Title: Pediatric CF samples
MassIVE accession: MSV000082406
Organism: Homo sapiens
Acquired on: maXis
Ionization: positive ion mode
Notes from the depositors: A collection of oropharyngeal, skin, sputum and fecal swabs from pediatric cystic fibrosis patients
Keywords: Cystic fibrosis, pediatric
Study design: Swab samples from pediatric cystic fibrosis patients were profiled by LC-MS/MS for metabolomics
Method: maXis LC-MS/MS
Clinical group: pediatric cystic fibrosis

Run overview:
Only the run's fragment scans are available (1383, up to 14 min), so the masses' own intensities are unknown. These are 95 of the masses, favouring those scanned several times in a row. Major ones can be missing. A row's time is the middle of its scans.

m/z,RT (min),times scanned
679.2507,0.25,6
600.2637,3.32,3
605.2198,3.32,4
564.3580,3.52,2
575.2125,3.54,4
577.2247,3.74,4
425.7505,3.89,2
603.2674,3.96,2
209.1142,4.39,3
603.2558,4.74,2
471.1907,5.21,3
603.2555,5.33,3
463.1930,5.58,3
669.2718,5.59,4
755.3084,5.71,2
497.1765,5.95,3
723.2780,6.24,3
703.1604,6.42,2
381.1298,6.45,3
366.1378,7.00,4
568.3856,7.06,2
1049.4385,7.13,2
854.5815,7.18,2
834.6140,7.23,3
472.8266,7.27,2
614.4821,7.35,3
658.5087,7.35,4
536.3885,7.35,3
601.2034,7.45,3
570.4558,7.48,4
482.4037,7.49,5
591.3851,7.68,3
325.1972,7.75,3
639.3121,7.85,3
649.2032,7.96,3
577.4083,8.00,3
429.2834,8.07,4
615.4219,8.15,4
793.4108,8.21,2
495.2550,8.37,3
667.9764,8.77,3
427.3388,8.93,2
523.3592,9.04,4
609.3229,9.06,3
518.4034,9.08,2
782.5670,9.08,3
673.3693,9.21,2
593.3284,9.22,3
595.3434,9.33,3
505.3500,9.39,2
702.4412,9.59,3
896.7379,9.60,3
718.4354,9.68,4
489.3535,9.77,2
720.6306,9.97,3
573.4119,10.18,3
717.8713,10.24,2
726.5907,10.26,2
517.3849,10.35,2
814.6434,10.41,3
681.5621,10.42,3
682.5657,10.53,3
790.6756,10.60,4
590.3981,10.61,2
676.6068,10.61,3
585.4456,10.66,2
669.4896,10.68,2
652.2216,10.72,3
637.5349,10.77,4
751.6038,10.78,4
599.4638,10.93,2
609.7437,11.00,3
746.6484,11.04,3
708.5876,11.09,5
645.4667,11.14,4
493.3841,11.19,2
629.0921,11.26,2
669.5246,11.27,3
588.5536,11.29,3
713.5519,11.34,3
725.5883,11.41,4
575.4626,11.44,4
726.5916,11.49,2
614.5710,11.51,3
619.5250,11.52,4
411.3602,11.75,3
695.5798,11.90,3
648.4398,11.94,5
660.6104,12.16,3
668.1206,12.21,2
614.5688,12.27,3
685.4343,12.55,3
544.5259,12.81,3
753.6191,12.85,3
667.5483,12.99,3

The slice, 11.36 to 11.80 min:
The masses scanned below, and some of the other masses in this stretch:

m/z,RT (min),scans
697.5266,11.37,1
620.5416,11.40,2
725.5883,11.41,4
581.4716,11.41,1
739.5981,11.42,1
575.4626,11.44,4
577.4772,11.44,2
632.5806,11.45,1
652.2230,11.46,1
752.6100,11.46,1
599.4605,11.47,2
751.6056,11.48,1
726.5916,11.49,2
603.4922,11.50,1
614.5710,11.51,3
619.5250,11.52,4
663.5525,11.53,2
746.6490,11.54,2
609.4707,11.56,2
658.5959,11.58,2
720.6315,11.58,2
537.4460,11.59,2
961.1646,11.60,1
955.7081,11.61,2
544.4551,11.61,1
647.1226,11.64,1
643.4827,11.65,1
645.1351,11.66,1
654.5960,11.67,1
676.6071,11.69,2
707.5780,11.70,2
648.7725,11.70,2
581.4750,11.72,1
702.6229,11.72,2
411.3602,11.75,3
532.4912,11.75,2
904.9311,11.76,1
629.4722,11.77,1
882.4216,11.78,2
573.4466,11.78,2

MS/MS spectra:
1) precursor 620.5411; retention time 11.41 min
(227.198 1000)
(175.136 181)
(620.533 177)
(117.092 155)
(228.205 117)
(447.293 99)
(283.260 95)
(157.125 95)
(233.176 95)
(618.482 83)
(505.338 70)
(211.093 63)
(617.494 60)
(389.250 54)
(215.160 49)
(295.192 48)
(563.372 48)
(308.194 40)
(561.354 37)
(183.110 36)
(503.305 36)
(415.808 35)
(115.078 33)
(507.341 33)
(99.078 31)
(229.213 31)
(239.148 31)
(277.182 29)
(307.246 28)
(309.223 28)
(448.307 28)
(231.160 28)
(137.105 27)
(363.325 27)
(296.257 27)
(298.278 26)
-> Tentative composition C35H74NO7+. This scan alone may not settle the call.

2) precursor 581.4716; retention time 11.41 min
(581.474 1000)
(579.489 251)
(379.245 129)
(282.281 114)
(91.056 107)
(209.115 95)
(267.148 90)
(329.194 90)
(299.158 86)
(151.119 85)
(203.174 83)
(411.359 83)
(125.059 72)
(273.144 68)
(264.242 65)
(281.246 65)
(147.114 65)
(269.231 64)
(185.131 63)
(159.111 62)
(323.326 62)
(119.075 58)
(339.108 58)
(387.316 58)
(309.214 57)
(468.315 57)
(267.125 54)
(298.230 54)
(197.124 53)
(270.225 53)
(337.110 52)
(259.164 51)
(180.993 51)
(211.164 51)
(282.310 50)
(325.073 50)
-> Tentative composition C33H66NaO6+. This ion alone may not settle the call.

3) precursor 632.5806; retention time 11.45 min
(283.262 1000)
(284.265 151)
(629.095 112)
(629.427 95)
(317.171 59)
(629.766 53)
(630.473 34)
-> Tentative composition C37H78NO6+.
Chance of each structure for C37H74O6 [M+NH4]+:
  CCCCCCCCCCCCCCCC(=O)OCCOCCOCCOCCOCCCCCCCCCCCCC: 0.49
  something else: 0.51
Peak assignments:
  283.262 C18H35O2+

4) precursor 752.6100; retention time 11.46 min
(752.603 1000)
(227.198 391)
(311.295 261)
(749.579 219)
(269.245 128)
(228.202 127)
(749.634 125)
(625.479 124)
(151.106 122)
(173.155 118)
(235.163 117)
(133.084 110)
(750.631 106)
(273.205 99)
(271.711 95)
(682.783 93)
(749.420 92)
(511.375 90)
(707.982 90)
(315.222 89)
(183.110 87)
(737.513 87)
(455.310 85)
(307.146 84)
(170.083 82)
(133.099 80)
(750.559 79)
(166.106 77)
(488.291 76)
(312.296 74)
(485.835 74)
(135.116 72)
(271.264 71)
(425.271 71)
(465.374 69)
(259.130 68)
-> Small ions: 151.106 C5H15N2O3+, 135.116 C10H15+.

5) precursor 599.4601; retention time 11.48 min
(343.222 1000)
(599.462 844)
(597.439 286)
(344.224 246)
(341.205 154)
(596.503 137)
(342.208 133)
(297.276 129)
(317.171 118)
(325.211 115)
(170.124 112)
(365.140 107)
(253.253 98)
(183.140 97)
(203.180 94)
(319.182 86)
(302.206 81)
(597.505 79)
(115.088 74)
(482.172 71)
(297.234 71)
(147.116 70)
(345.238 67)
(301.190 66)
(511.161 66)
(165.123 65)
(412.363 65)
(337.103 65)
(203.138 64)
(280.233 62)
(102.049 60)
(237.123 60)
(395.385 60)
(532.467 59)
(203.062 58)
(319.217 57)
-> Small ions: 165.123 C6H17N2O3+, 147.116 C11H15+.

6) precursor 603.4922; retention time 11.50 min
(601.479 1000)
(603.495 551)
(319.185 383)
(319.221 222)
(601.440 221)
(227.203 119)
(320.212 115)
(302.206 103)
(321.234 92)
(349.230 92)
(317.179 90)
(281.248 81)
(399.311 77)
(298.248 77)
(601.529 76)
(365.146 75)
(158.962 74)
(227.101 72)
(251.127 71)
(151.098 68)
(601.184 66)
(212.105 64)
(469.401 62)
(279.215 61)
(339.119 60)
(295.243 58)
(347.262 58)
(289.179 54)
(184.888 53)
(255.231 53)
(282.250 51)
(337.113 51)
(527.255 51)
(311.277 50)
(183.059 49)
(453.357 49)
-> Composition C36H68NaO5+; not identified further. This scan alone may not settle the call.

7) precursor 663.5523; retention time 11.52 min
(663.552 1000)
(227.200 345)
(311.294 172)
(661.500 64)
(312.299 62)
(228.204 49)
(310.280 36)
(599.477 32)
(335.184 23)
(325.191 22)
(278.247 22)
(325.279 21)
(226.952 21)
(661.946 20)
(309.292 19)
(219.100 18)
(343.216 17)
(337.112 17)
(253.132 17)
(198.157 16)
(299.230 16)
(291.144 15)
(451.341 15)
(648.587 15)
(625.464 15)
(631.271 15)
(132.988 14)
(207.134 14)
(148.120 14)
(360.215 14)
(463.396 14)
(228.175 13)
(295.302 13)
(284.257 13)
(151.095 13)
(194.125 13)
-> Tentative composition C41H75O6+.
Peak assignments:
  219.100 C13H15O3+
  227.200 C14H27O2+
  311.294 C20H39O2+
  335.184 C19H27O5+
  451.341 C27H47O5+
  663.552 precursor

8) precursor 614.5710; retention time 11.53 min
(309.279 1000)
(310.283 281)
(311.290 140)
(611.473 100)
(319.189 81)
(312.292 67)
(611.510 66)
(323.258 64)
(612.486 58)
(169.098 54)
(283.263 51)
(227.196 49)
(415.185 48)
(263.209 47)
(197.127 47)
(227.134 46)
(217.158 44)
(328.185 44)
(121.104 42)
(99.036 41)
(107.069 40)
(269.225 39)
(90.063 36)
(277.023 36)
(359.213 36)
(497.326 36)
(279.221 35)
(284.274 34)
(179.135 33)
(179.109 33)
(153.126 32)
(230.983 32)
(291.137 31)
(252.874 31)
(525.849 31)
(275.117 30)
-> Tentative composition C37H76NO5+.
Peak assignments:
  217.158 C15H21O+
  283.263 C18H35O2+
  309.279 C20H37O2+
  323.258 C20H35O3+

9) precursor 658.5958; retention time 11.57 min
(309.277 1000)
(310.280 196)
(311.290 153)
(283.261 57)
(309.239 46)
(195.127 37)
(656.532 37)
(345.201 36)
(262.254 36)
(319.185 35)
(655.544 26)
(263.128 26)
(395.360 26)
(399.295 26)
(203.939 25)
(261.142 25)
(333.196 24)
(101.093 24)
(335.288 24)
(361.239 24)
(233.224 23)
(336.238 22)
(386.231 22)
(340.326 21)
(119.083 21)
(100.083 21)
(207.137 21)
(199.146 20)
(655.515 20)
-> Tentative composition C39H80NO6+.
Chance of each structure for C39H76O6 [M+NH4]+:
  CCCCCCCCC=CCCCCCCCC(=O)OCCOCCOCCOCCOCCCCCCCCCCCCC (in silico): 0.15
  something else: 0.85
Peak assignments:
  283.261 C18H35O2+
  309.277 C20H37O2+

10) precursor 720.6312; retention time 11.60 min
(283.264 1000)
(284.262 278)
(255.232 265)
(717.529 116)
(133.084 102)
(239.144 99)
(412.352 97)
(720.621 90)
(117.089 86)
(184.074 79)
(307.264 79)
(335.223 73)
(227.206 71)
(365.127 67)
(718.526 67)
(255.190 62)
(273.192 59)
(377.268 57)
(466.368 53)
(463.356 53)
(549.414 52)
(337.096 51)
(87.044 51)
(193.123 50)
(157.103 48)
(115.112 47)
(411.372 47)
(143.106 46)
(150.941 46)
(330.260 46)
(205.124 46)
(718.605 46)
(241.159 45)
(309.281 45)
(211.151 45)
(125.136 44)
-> Tentative composition C41H86NO8+. This scan alone may not settle the call.

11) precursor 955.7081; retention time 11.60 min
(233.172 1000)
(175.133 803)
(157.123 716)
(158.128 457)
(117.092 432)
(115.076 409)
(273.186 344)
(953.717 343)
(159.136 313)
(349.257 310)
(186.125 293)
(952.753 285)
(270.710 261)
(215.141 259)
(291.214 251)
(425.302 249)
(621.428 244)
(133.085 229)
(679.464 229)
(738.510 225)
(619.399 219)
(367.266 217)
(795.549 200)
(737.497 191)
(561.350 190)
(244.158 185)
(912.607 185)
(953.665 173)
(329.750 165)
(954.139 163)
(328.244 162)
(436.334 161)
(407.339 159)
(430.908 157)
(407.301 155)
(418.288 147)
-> Small ions: 158.128 C7H16N3O+, 115.076 C6H11O2+.

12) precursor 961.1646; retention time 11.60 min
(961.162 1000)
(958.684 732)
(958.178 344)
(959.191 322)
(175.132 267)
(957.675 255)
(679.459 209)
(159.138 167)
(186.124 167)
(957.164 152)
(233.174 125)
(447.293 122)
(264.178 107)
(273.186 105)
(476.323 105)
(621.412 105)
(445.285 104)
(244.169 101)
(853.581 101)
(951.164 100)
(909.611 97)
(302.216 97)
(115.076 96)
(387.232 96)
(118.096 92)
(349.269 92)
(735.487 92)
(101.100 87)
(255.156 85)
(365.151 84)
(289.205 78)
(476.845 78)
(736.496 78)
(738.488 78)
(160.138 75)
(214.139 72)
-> Small ions: 159.138 C9H19O2+, 115.076 C6H11O2+.

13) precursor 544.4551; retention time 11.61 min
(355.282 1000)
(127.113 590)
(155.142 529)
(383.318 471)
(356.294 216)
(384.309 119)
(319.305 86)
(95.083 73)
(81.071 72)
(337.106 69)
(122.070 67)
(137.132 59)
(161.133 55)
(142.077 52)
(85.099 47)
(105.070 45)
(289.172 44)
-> Ion C31H62NO6+, likely [M+NH4]+ of C31H58O6; structure open. This ion alone may not settle the call.
Peak assignments:
  105.070 C8H9+
  137.132 C10H17+
  155.142 C10H19O+
  161.133 C12H17+
  355.282 C21H39O4+
  384.309 C22H42NO4+

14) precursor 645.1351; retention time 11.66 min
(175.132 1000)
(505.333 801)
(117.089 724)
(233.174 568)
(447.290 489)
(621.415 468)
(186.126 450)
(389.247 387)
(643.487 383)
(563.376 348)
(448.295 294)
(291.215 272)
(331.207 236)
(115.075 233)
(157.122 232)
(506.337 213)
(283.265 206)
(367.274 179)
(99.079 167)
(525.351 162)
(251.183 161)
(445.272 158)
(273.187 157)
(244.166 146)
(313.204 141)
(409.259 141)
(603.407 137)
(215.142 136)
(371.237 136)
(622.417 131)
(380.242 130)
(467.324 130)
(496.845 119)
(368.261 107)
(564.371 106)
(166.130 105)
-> Small ions: 157.122 C9H17O2+, 115.075 C6H11O2+.

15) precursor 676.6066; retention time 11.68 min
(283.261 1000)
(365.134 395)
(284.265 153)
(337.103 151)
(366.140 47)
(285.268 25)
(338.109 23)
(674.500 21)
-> [M+NH4]+ of C39H78O7; probably CCCCCCCCCCCCCCCC(=O)OCCOCCOCCOCCOCCOCCCCCCCCCCCCC or a near isomer.
Peak assignments:
  283.261 C18H35O2+

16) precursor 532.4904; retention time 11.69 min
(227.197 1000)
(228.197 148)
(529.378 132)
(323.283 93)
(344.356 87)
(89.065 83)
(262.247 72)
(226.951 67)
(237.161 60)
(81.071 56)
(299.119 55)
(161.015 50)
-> Composition C31H66NO5+; not identified further. This scan alone may not settle the call. Some main peaks are unassigned, so the spectrum may be mixed.

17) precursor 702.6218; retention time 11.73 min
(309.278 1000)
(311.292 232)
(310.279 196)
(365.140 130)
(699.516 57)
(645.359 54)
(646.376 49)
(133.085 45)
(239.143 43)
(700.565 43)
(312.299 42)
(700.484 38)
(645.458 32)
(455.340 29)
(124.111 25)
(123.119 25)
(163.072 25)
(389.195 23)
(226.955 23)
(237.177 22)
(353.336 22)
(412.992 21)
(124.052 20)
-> Tentative composition C41H84NO7+.
Peak assignments:
  239.143 C17H19O+
  309.278 C20H37O2+

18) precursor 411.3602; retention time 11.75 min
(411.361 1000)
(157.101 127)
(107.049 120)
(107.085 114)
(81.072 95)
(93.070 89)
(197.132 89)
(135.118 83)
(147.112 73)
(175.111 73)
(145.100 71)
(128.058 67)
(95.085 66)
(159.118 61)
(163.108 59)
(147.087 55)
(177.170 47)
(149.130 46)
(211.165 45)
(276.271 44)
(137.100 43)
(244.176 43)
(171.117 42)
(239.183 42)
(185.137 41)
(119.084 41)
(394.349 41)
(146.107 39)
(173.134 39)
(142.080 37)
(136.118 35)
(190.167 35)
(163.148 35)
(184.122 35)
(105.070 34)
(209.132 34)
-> Tentative composition C29H47O+.

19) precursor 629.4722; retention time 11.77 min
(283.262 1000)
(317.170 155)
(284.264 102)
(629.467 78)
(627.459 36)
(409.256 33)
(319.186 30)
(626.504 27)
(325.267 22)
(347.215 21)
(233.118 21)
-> Tentative composition C39H65O6+. This scan alone may not settle the call.
Peak assignments:
  283.262 C18H35O2+

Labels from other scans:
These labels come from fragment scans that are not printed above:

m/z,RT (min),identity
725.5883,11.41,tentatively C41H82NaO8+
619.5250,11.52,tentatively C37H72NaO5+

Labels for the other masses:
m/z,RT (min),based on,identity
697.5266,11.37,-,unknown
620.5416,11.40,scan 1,tentatively C35H74NO7+
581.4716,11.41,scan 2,tentatively C33H66NaO6+
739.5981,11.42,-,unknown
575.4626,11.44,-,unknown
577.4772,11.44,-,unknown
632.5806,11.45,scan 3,tentatively C37H78NO6+
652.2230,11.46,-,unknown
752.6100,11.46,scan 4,unknown
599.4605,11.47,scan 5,unknown
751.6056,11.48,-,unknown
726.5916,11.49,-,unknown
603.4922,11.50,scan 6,probably C36H68NaO5+
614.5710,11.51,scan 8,tentatively C37H76NO5+
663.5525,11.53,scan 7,tentatively C41H75O6+
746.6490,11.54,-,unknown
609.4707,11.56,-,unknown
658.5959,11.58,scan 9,tentatively C39H80NO6+
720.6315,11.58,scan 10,tentatively C41H86NO8+
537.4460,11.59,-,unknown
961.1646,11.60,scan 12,unknown
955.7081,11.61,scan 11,unknown
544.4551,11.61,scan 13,probably C31H58O6 [M+NH4]+
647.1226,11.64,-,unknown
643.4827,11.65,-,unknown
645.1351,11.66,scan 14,unknown
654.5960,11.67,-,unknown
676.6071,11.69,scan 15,"likely CCCCCCCCCCCCCCCC(=O)OCCOCCOCCOCCOCCOCCCCCCCCCCCCC or an isomer, C39H78O7 [M+NH4]+, usually a lab contaminant"
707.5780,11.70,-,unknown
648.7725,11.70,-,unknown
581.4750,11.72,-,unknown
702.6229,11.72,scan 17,tentatively C41H84NO7+
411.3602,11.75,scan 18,tentatively C29H47O+
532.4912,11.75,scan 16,probably C31H66NO5+ (the spectrum may be mixed)
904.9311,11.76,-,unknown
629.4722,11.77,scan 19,tentatively C39H65O6+
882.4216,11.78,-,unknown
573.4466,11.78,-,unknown